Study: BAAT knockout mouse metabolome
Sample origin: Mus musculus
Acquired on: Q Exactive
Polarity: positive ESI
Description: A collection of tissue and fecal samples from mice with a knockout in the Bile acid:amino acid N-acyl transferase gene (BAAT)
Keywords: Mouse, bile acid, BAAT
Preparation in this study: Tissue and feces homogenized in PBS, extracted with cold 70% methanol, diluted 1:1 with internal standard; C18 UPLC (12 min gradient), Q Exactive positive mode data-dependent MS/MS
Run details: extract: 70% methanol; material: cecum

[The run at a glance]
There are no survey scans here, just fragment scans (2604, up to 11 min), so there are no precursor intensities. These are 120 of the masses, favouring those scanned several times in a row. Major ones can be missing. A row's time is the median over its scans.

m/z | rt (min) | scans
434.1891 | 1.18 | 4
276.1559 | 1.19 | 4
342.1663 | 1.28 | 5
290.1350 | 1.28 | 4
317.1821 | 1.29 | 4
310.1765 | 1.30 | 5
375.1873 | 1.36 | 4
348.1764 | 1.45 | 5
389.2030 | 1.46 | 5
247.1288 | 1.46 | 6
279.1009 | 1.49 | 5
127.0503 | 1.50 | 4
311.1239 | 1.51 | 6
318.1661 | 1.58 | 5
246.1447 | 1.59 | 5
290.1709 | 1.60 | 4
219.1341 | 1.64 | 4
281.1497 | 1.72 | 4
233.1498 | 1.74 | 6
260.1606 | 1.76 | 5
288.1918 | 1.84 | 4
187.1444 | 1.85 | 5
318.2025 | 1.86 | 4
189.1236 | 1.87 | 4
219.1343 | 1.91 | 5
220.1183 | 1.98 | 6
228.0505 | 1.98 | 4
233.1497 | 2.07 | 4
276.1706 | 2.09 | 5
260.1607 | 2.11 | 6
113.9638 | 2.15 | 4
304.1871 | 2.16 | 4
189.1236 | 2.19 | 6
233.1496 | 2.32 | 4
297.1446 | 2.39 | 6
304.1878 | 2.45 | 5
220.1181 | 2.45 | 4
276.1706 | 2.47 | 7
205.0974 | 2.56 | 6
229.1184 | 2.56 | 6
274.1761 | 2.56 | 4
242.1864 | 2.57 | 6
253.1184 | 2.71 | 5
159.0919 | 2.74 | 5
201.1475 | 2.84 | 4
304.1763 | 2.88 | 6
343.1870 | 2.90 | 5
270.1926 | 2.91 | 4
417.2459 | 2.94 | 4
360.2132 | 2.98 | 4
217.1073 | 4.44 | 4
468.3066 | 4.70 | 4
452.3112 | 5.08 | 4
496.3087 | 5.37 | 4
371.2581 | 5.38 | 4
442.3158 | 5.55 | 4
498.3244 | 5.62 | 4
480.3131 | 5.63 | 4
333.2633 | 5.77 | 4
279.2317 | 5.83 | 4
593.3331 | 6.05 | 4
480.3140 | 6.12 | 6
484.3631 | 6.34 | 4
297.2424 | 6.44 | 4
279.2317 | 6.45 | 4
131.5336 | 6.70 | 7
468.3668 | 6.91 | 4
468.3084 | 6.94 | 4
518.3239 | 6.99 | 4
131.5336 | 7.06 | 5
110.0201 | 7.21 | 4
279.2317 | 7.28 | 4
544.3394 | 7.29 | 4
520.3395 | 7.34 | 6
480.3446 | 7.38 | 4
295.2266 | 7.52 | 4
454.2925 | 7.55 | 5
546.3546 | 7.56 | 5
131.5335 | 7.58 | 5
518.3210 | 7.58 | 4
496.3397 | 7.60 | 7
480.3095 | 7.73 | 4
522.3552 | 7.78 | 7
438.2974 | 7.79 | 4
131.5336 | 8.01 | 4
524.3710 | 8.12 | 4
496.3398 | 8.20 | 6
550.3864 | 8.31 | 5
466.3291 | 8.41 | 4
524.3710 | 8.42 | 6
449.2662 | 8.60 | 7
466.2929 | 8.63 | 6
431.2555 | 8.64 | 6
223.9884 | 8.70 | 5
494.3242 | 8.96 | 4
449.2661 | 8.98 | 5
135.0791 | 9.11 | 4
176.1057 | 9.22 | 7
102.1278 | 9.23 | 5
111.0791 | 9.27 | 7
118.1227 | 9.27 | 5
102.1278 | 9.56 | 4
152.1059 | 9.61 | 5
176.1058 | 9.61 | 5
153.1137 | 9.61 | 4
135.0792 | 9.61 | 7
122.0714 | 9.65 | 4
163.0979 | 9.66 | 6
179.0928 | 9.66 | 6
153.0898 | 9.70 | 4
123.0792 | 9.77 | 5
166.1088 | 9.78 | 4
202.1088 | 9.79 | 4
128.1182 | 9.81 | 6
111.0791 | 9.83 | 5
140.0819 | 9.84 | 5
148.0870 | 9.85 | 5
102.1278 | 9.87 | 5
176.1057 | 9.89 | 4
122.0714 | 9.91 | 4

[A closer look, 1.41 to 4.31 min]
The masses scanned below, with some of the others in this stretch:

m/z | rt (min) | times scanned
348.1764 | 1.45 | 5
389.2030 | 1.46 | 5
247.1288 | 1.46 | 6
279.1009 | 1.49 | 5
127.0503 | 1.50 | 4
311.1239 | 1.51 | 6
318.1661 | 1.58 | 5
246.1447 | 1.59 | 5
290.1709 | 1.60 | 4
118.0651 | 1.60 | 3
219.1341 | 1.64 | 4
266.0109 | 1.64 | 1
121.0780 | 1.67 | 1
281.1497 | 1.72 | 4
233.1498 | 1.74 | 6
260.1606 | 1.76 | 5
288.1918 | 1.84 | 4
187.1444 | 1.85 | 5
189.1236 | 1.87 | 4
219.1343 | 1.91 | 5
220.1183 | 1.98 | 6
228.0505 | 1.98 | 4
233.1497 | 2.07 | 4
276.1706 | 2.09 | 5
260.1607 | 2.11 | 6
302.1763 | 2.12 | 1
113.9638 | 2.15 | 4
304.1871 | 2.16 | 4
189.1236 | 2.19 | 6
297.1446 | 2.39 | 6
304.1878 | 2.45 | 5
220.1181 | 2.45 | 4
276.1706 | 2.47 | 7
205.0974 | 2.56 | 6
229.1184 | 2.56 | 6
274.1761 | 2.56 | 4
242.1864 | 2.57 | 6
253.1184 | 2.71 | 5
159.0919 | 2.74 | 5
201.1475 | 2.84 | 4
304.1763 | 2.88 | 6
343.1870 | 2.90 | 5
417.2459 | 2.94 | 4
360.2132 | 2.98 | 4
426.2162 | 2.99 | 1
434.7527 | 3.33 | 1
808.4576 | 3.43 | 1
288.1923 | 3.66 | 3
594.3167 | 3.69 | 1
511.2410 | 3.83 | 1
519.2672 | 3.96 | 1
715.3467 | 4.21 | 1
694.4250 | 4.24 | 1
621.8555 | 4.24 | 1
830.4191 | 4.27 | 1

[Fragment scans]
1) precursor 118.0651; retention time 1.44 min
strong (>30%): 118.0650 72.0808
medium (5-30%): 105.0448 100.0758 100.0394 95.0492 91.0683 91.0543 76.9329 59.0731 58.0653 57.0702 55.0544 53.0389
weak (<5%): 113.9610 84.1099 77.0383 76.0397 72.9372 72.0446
Tentative composition C8H8N+.

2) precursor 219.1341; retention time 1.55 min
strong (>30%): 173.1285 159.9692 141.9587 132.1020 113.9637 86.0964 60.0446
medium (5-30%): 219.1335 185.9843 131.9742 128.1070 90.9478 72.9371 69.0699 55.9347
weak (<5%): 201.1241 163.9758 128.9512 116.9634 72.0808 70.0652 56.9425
[M+H]+ of C9H18N2O4; probably Serylleucine, CC(C)CC(NC(=O)C(N)CO)C(=O)O or a near isomer. Likely class: Carboxylic acids and derivatives.
Assigned peaks: 60.0446: C2H6NO+ (C7H13NO3 lost) | 69.0699: C5H9+ (C4H10N2O4 lost) | 70.0652: C4H8N+ (C5H11NO4 lost) | 72.0808: C4H10N+ (C5H9NO4 lost) | 86.0964: C5H12N+ (C4H7NO4 lost) | 128.1070: C7H14NO+ (C2H5NO3 lost) | 132.1020: C6H14NO2+ (C3H5NO2 lost) | 173.1285: C8H17N2O2+ (CH2O2 lost) | 201.1241: C9H17N2O3+ (H2O lost) | 219.1335: precursor
Ranked candidates for C9H18N2O4 [M+H]+: Serylleucine, CC(C)CC(NC(=O)C(N)CO)C(=O)O (0.47) | Ser-Ile, CCC(C)C(NC(=O)C(N)CO)C(=O)O (0.09) | none of these (0.44)

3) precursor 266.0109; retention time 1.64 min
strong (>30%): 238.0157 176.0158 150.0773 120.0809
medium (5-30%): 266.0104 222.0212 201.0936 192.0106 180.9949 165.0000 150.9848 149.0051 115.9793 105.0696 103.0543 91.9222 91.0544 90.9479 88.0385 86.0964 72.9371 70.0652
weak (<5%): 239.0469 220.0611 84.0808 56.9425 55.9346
Likely iron adduct ion: FeC10H12NO4+.

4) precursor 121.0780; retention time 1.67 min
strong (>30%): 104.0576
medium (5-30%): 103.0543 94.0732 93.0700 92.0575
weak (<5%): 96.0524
Low-mass fragments fit 93.0700 C7H9+. No confident formula. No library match.

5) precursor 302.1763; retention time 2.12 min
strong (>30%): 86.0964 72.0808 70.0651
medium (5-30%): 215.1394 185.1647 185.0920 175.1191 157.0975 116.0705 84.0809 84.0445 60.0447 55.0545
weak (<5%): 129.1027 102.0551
Low-mass fragments fit 116.0705 C5H10NO2+, 86.0964 C5H12N+, 84.0809 C5H10N+, 84.0445 C4H6NO+, 72.0808 C4H10N+, 70.0651 C4H8N+, 60.0447 C2H6NO+, 55.0545 C4H7+. Possible markers: 86.0964 (leucine or isoleucine immonium), 70.0651 (proline immonium). No confident formula. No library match.

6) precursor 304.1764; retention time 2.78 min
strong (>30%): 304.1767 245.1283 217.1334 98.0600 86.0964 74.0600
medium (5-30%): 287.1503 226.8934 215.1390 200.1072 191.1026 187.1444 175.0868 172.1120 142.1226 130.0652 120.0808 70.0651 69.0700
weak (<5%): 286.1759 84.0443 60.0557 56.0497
Tentatively N=C(N)NCCCC1NC(=O)C(Cc2ccccc2)NC1=O or a related isomer (C15H21N5O2, [M+H]+).
Assigned peaks: 56.0497: C3H6N+ | 69.0700: C5H9+ | 70.0651: C4H8N+ | 74.0600: C3H8NO+ | 84.0443: C4H6NO+ | 86.0964: C5H12N+ | 98.0600: C5H8NO+ | 120.0808: C8H10N+ (C7H12N4O2 lost) | 130.0652: C9H8N+ (C6H14N4O2 lost) | 142.1226: C8H16NO+ (C7H6N4O lost) | 172.1120: C12H14N+ (C3H8N4O2 lost) | 175.0868: C10H11N2O+ (C5H11N3O lost) | 187.1444: C9H19N2O2+ (C6H3N3 lost) | 200.1072: C13H14NO+ (C2H8N4O lost) | 217.1334: C13H17N2O+ (C2H5N3O lost) | 245.1283: C14H17N2O2+ (CH5N3 lost) | 287.1503: C15H19N4O2+ (NH3 lost) | 304.1767: precursor

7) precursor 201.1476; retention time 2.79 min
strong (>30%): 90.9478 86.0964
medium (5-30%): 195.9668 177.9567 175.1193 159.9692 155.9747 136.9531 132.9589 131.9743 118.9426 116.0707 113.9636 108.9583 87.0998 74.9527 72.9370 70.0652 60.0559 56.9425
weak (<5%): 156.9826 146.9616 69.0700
No confident formula. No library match.

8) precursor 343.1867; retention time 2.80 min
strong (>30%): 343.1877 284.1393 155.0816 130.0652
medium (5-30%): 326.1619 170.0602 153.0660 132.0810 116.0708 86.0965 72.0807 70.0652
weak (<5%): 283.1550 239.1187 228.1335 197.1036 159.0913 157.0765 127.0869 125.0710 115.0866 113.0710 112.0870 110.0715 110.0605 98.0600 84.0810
Tentatively NC(N)=NCCCC1NC(=O)C(Cc2c[nH]c3ccccc23)NC1=O or a related isomer (C17H22N6O2, [M+H]+). Likely class: Indoles and derivatives.
Assigned peaks: 70.0652: C4H8N+ | 72.0807: C4H10N+ | 84.0810: C5H10N+ | 86.0965: C5H12N+ | 98.0600: C5H8NO+ | 110.0605: C6H8NO+ | 110.0715: C5H8N3+ | 112.0870: C5H10N3+ | 113.0710: C5H9N2O+ | 115.0866: C5H11N2O+ | 116.0708: C5H10NO2+ | 125.0710: C6H9N2O+ | 127.0869: C6H11N2O+ | 130.0652: C9H8N+ | 132.0810: C9H10N+ | 153.0660: C7H9N2O2+ (C10H14N4 lost) | 155.0816: C7H11N2O2+ (C10H12N4 lost) | 157.0765: C10H9N2+ (C7H14N4O2 lost) | 159.0913: C10H11N2+ (C7H12N4O2 lost) | 170.0602: C11H8NO+ (C6H15N5O lost) | 197.1036: C8H13N4O2+ (C9H10N2 lost) | 239.1187: C15H15N2O+ (C2H8N4O lost) | 283.1550: C16H19N4O+ (CH4N2O lost) | 284.1393: C16H18N3O2+ (CH5N3 lost) | 326.1619: C17H20N5O2+ (NH3 lost) | 343.1877: precursor

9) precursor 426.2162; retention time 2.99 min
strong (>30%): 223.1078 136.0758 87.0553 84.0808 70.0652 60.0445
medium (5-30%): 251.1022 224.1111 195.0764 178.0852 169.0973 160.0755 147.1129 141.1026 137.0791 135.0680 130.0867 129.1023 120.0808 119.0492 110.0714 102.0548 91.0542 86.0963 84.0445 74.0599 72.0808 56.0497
Low-mass fragments fit 169.0973 C8H13N2O2+, 147.1129 C6H15N2O2+, 141.1026 C7H13N2O+, 136.0758 C8H10NO+, 130.0867 C6H12NO2+, 129.1023 C6H13N2O+, 120.0808 C8H10N+, 110.0714 C5H8N3+, 102.0548 C4H8NO2+, 91.0542 C7H7+, 87.0553 C3H7N2O+, 86.0963 C5H12N+, 84.0808 C5H10N+, 84.0445 C4H6NO+, 74.0599 C3H8NO+, 72.0808 C4H10N+, 70.0652 C4H8N+, 60.0445 C2H6NO+, 56.0497 C3H6N+. Possible markers: 136.0758 (tyrosine immonium), 120.0808 (phenylalanine immonium), 110.0714 (histidine immonium). No confident formula. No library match.

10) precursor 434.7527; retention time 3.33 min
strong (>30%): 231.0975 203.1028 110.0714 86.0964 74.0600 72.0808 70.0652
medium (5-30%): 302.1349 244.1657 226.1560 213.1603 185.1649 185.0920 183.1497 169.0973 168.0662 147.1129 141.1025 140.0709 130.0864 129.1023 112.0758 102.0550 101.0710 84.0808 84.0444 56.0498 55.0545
Low-mass fragments fit 169.0973 C8H13N2O2+, 147.1129 C6H15N2O2+, 141.1025 C7H13N2O+, 140.0709 C7H10NO2+, 130.0864 C6H12NO2+, 129.1023 C6H13N2O+, 112.0758 C6H10NO+, 110.0714 C5H8N3+, 102.0550 C4H8NO2+, 101.0710 C4H9N2O+, 86.0964 C5H12N+, 84.0808 C5H10N+, 84.0444 C4H6NO+, 74.0600 C3H8NO+, 72.0808 C4H10N+, 70.0652 C4H8N+, 56.0498 C3H6N+, 55.0545 C4H7+. Possible markers: 110.0714 (histidine immonium), 86.0964 (leucine or isoleucine immonium), 84.0808 (lysine or pipecolate immonium). No confident formula. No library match.

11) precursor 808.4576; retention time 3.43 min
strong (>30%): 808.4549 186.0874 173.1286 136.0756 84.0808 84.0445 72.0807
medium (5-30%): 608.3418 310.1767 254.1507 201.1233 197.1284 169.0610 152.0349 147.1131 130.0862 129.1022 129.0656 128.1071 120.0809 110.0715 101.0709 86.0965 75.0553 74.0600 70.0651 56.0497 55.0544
Likely formula C37H61N9O11 ([M+H]+, ion C37H62N9O11+).
Assigned peaks: 55.0544: C4H7+ | 56.0497: C3H6N+ | 70.0651: C4H8N+ | 72.0807: C4H10N+ | 74.0600: C3H8NO+ | 75.0553: C2H7N2O+ | 84.0445: C4H6NO+ | 84.0808: C5H10N+ | 86.0965: C5H12N+ | 101.0709: C4H9N2O+ | 110.0715: C5H8N3+ | 120.0809: C8H10N+ | 128.1071: C7H14NO+ | 129.0656: C5H9N2O2+ | 129.1022: C6H13N2O+ | 130.0862: C6H12NO2+ | 136.0756: C8H10NO+ | 147.1131: C6H15N2O2+ | 152.0349: C7H6NO3+ | 169.0610: C7H9N2O3+ | 173.1286: C8H17N2O2+ | 186.0874: C7H12N3O3+ | 197.1284: C10H17N2O2+ | 201.1233: C9H17N2O3+ | 254.1507: C12H20N3O3+ | 808.4549: precursor

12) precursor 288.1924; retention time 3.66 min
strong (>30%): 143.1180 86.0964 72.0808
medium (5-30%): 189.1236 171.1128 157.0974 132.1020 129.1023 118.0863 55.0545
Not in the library, but it fragments like Gly-Ile (CCC(C)C(NC(=O)CN)C(=O)O) offset by +99.0684 = +C5H9NO. Formula C13H25N3O4, [M+H]+. The link is tentative.
Assigned peaks: 55.0545: C4H7+ | 72.0808: C4H10N+ | 86.0964: C5H12N+ | 118.0863: C5H12NO2+ (C8H14N2O2 lost) | 129.1023: C6H13N2O+ (C7H13NO3 lost) | 132.1020: C6H14NO2+ (C7H12N2O2 lost) | 143.1180: C7H15N2O+ (C6H11NO3 lost) | 171.1128: C8H15N2O2+ (C5H11NO2 lost) | 189.1236: C8H17N2O3+ (C5H9NO lost)

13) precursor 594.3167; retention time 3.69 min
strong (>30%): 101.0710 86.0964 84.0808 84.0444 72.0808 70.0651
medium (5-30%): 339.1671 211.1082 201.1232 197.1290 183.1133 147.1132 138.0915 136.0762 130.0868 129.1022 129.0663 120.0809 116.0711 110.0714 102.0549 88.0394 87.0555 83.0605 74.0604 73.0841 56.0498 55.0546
Low-mass fragments fit 147.1132 C6H15N2O2+, 138.0915 C8H12NO+, 136.0762 C8H10NO+, 130.0868 C6H12NO2+, 129.1022 C6H13N2O+, 129.0663 C5H9N2O2+, 120.0809 C8H10N+, 116.0711 C5H10NO2+, 110.0714 C5H8N3+, 102.0549 C4H8NO2+, 101.0710 C4H9N2O+, 88.0394 C3H6NO2+, 87.0555 C3H7N2O+, 86.0964 C5H12N+, 84.0808 C5H10N+, 84.0444 C4H6NO+, 83.0605 C4H7N2+, 74.0604 C3H8NO+, 72.0808 C4H10N+, 70.0651 C4H8N+, 56.0498 C3H6N+, 55.0546 C4H7+. Possible markers: 120.0809 (phenylalanine immonium), 110.0714 (histidine immonium), 86.0964 (leucine or isoleucine immonium). Tentative formulas, best first: C33H44N3O7+ 0.25. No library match.

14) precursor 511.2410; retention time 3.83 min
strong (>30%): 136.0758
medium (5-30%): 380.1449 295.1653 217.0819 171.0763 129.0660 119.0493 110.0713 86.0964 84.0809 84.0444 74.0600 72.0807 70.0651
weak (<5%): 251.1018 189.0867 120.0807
Likely formula C23H34N4O9 ([M+H]+, ion C23H35N4O9+).
Assigned peaks: 70.0651: C4H8N+ | 72.0807: C4H10N+ | 74.0600: C3H8NO+ | 84.0444: C4H6NO+ | 84.0809: C5H10N+ | 86.0964: C5H12N+ | 110.0713: C5H8N3+ | 119.0493: C8H7O+ | 120.0807: C8H10N+ | 129.0660: C5H9N2O2+ | 136.0758: C8H10NO+ | 171.0763: C7H11N2O3+ | 189.0867: C7H13N2O4+ | 217.0819: C8H13N2O5+ | 251.1018: C12H15N2O4+ | 295.1653: C15H23N2O4+ | 380.1449: C17H22N3O7+ (C6H13NO2 lost)
Ranked candidates for C23H34N4O9 [M+H]+: CC(C)CC(NC(=O)C(Cc1ccc(O)cc1)NC(=O)C(CC(=O)O)NC(=O)C(N)C(C)O)C(=O)O (in silico) (0.06) | CCC(C)C(NC(=O)C(Cc1ccc(O)cc1)NC(=O)C(CC(=O)O)NC(=O)C(N)C(C)O)C(=O)O (in silico) (0.06) | none of these (0.88)

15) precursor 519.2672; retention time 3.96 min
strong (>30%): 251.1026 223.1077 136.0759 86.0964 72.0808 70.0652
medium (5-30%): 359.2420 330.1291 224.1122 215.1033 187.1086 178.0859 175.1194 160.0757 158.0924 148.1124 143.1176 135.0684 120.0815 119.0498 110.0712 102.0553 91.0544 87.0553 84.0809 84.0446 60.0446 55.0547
Low-mass fragments fit 158.0924 C6H12N3O2+, 148.1124 C10H14N+, 143.1176 C7H15N2O+, 136.0759 C8H10NO+, 110.0712 C5H8N3+, 102.0553 C4H8NO2+, 91.0544 C7H7+, 87.0553 C3H7N2O+, 86.0964 C5H12N+, 84.0809 C5H10N+, 84.0446 C4H6NO+, 72.0808 C4H10N+, 70.0652 C4H8N+, 60.0446 C2H6NO+, 55.0547 C4H7+. Possible markers: 136.0759 (tyrosine immonium), 86.0964 (leucine or isoleucine immonium), 84.0809 (lysine or pipecolate immonium). No confident formula. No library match.

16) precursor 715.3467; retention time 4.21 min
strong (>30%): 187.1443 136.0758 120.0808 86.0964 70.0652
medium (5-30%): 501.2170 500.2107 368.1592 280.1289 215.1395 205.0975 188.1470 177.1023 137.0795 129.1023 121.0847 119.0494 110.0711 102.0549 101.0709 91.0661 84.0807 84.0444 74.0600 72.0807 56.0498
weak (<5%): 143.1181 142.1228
Likely formula C34H47N7O10 ([M+H]+, ion C34H48N7O10+). What was isolated is the M+1 isotope of that ion.

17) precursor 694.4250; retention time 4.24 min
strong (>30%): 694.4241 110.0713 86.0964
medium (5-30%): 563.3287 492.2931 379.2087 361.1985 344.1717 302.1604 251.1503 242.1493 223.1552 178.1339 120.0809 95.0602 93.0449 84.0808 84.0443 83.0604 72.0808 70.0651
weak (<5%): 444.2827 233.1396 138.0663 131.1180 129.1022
Likely formula C32H55N9O8 ([M+H]+, ion C32H56N9O8+).
Assigned peaks: 70.0651: C4H8N+ | 72.0808: C4H10N+ | 83.0604: C4H7N2+ | 84.0443: C4H6NO+ | 84.0808: C5H10N+ | 86.0964: C5H12N+ | 93.0449: C5H5N2+ | 95.0602: C5H7N2+ | 110.0713: C5H8N3+ | 120.0809: C8H10N+ | 129.1022: C6H13N2O+ | 131.1180: C6H15N2O+ | 138.0663: C6H8N3O+ | 178.1339: C10H16N3+ | 223.1552: C11H19N4O+ | 233.1396: C12H17N4O+ | 242.1493: C11H20N3O3+ | 251.1503: C12H19N4O2+ | 361.1985: C17H25N6O3+ | 492.2931: C23H38N7O5+ | 563.3287: C26H43N8O6+ (C6H13NO2 lost) | 694.4241: precursor

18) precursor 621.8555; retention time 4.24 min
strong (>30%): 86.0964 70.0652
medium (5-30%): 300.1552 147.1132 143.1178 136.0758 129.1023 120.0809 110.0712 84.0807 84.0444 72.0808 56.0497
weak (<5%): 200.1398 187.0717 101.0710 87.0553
Low-mass fragments fit 147.1132 C6H15N2O2+, 143.1178 C7H15N2O+, 136.0758 C8H10NO+, 129.1023 C6H13N2O+, 120.0809 C8H10N+, 110.0712 C5H8N3+, 86.0964 C5H12N+, 84.0807 C5H10N+, 84.0444 C4H6NO+, 72.0808 C4H10N+, 70.0652 C4H8N+, 56.0497 C3H6N+. Possible markers: 86.0964 (leucine or isoleucine immonium), 84.0807 (lysine or pipecolate immonium), 70.0652 (proline immonium). No confident formula. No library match.

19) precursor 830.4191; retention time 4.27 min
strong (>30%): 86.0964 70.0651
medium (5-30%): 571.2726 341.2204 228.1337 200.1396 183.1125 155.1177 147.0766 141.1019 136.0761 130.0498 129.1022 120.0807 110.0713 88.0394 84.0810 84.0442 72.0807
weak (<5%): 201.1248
Low-mass fragments fit 155.1177 C8H15N2O+, 147.0766 C5H11N2O3+, 141.1019 C7H13N2O+, 136.0761 C8H10NO+, 130.0498 C5H8NO3+, 129.1022 C6H13N2O+, 120.0807 C8H10N+, 110.0713 C5H8N3+, 88.0394 C3H6NO2+, 86.0964 C5H12N+, 84.0810 C5H10N+, 84.0442 C4H6NO+, 72.0807 C4H10N+, 70.0651 C4H8N+. Possible markers: 86.0964 (leucine or isoleucine immonium), 70.0651 (proline immonium). No confident formula. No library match.

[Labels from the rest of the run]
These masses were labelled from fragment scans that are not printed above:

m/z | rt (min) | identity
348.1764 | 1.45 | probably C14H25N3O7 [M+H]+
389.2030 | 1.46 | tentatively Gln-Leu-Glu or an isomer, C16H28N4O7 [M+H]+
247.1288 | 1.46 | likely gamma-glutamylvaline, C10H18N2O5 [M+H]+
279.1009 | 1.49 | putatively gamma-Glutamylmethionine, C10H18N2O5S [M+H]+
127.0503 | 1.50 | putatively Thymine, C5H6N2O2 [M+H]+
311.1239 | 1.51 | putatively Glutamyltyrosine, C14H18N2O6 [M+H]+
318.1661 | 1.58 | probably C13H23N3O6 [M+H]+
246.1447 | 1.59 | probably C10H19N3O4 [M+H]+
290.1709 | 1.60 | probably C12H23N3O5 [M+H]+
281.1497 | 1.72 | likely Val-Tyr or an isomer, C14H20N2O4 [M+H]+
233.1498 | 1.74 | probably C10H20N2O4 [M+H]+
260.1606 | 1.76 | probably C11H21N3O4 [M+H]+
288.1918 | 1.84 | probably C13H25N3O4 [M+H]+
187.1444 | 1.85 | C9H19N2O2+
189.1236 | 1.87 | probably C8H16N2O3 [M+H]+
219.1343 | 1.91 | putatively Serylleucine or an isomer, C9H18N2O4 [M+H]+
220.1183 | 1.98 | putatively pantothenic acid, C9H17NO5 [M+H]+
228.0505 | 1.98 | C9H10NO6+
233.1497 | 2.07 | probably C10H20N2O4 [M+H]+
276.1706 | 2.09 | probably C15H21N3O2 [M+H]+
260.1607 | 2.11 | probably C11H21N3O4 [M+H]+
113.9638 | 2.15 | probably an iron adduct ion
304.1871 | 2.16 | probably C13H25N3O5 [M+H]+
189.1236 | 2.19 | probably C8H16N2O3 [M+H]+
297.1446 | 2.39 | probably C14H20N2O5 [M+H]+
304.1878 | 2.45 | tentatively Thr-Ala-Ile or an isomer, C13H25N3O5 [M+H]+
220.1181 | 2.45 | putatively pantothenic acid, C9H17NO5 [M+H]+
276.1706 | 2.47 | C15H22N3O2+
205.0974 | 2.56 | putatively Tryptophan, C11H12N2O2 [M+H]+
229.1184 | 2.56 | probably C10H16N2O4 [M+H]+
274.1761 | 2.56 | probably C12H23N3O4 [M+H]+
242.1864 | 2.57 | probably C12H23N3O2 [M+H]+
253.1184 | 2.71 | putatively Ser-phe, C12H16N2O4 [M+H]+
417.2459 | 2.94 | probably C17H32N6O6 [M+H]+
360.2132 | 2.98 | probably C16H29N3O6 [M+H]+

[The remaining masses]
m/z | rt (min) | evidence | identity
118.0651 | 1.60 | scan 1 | tentatively C8H8N+
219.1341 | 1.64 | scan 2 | likely Serylleucine or an isomer, C9H18N2O4 [M+H]+
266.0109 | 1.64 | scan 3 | probably an iron adduct ion
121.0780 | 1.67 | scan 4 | unknown
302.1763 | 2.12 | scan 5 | unknown
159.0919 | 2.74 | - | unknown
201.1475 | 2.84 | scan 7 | unknown
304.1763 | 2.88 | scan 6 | tentatively N=C(N)NCCCC1NC(=O)C(Cc2ccccc2)NC1=O or an isomer, C15H21N5O2 [M+H]+
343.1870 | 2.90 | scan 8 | tentatively NC(N)=NCCCC1NC(=O)C(Cc2c[nH]c3ccccc23)NC1=O or an isomer, C17H22N6O2 [M+H]+
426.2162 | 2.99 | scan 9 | unknown
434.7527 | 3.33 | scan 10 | unknown
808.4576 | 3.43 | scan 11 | probably C37H61N9O11 [M+H]+
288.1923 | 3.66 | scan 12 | probably C13H25N3O4 [M+H]+
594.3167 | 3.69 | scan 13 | unknown
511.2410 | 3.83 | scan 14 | probably C23H34N4O9 [M+H]+
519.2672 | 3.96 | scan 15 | unknown
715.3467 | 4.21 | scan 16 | perhaps an isotope peak of C34H48N7O10+
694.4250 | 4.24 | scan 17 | probably C32H55N9O8 [M+H]+
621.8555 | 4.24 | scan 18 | unknown
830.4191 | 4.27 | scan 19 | unknown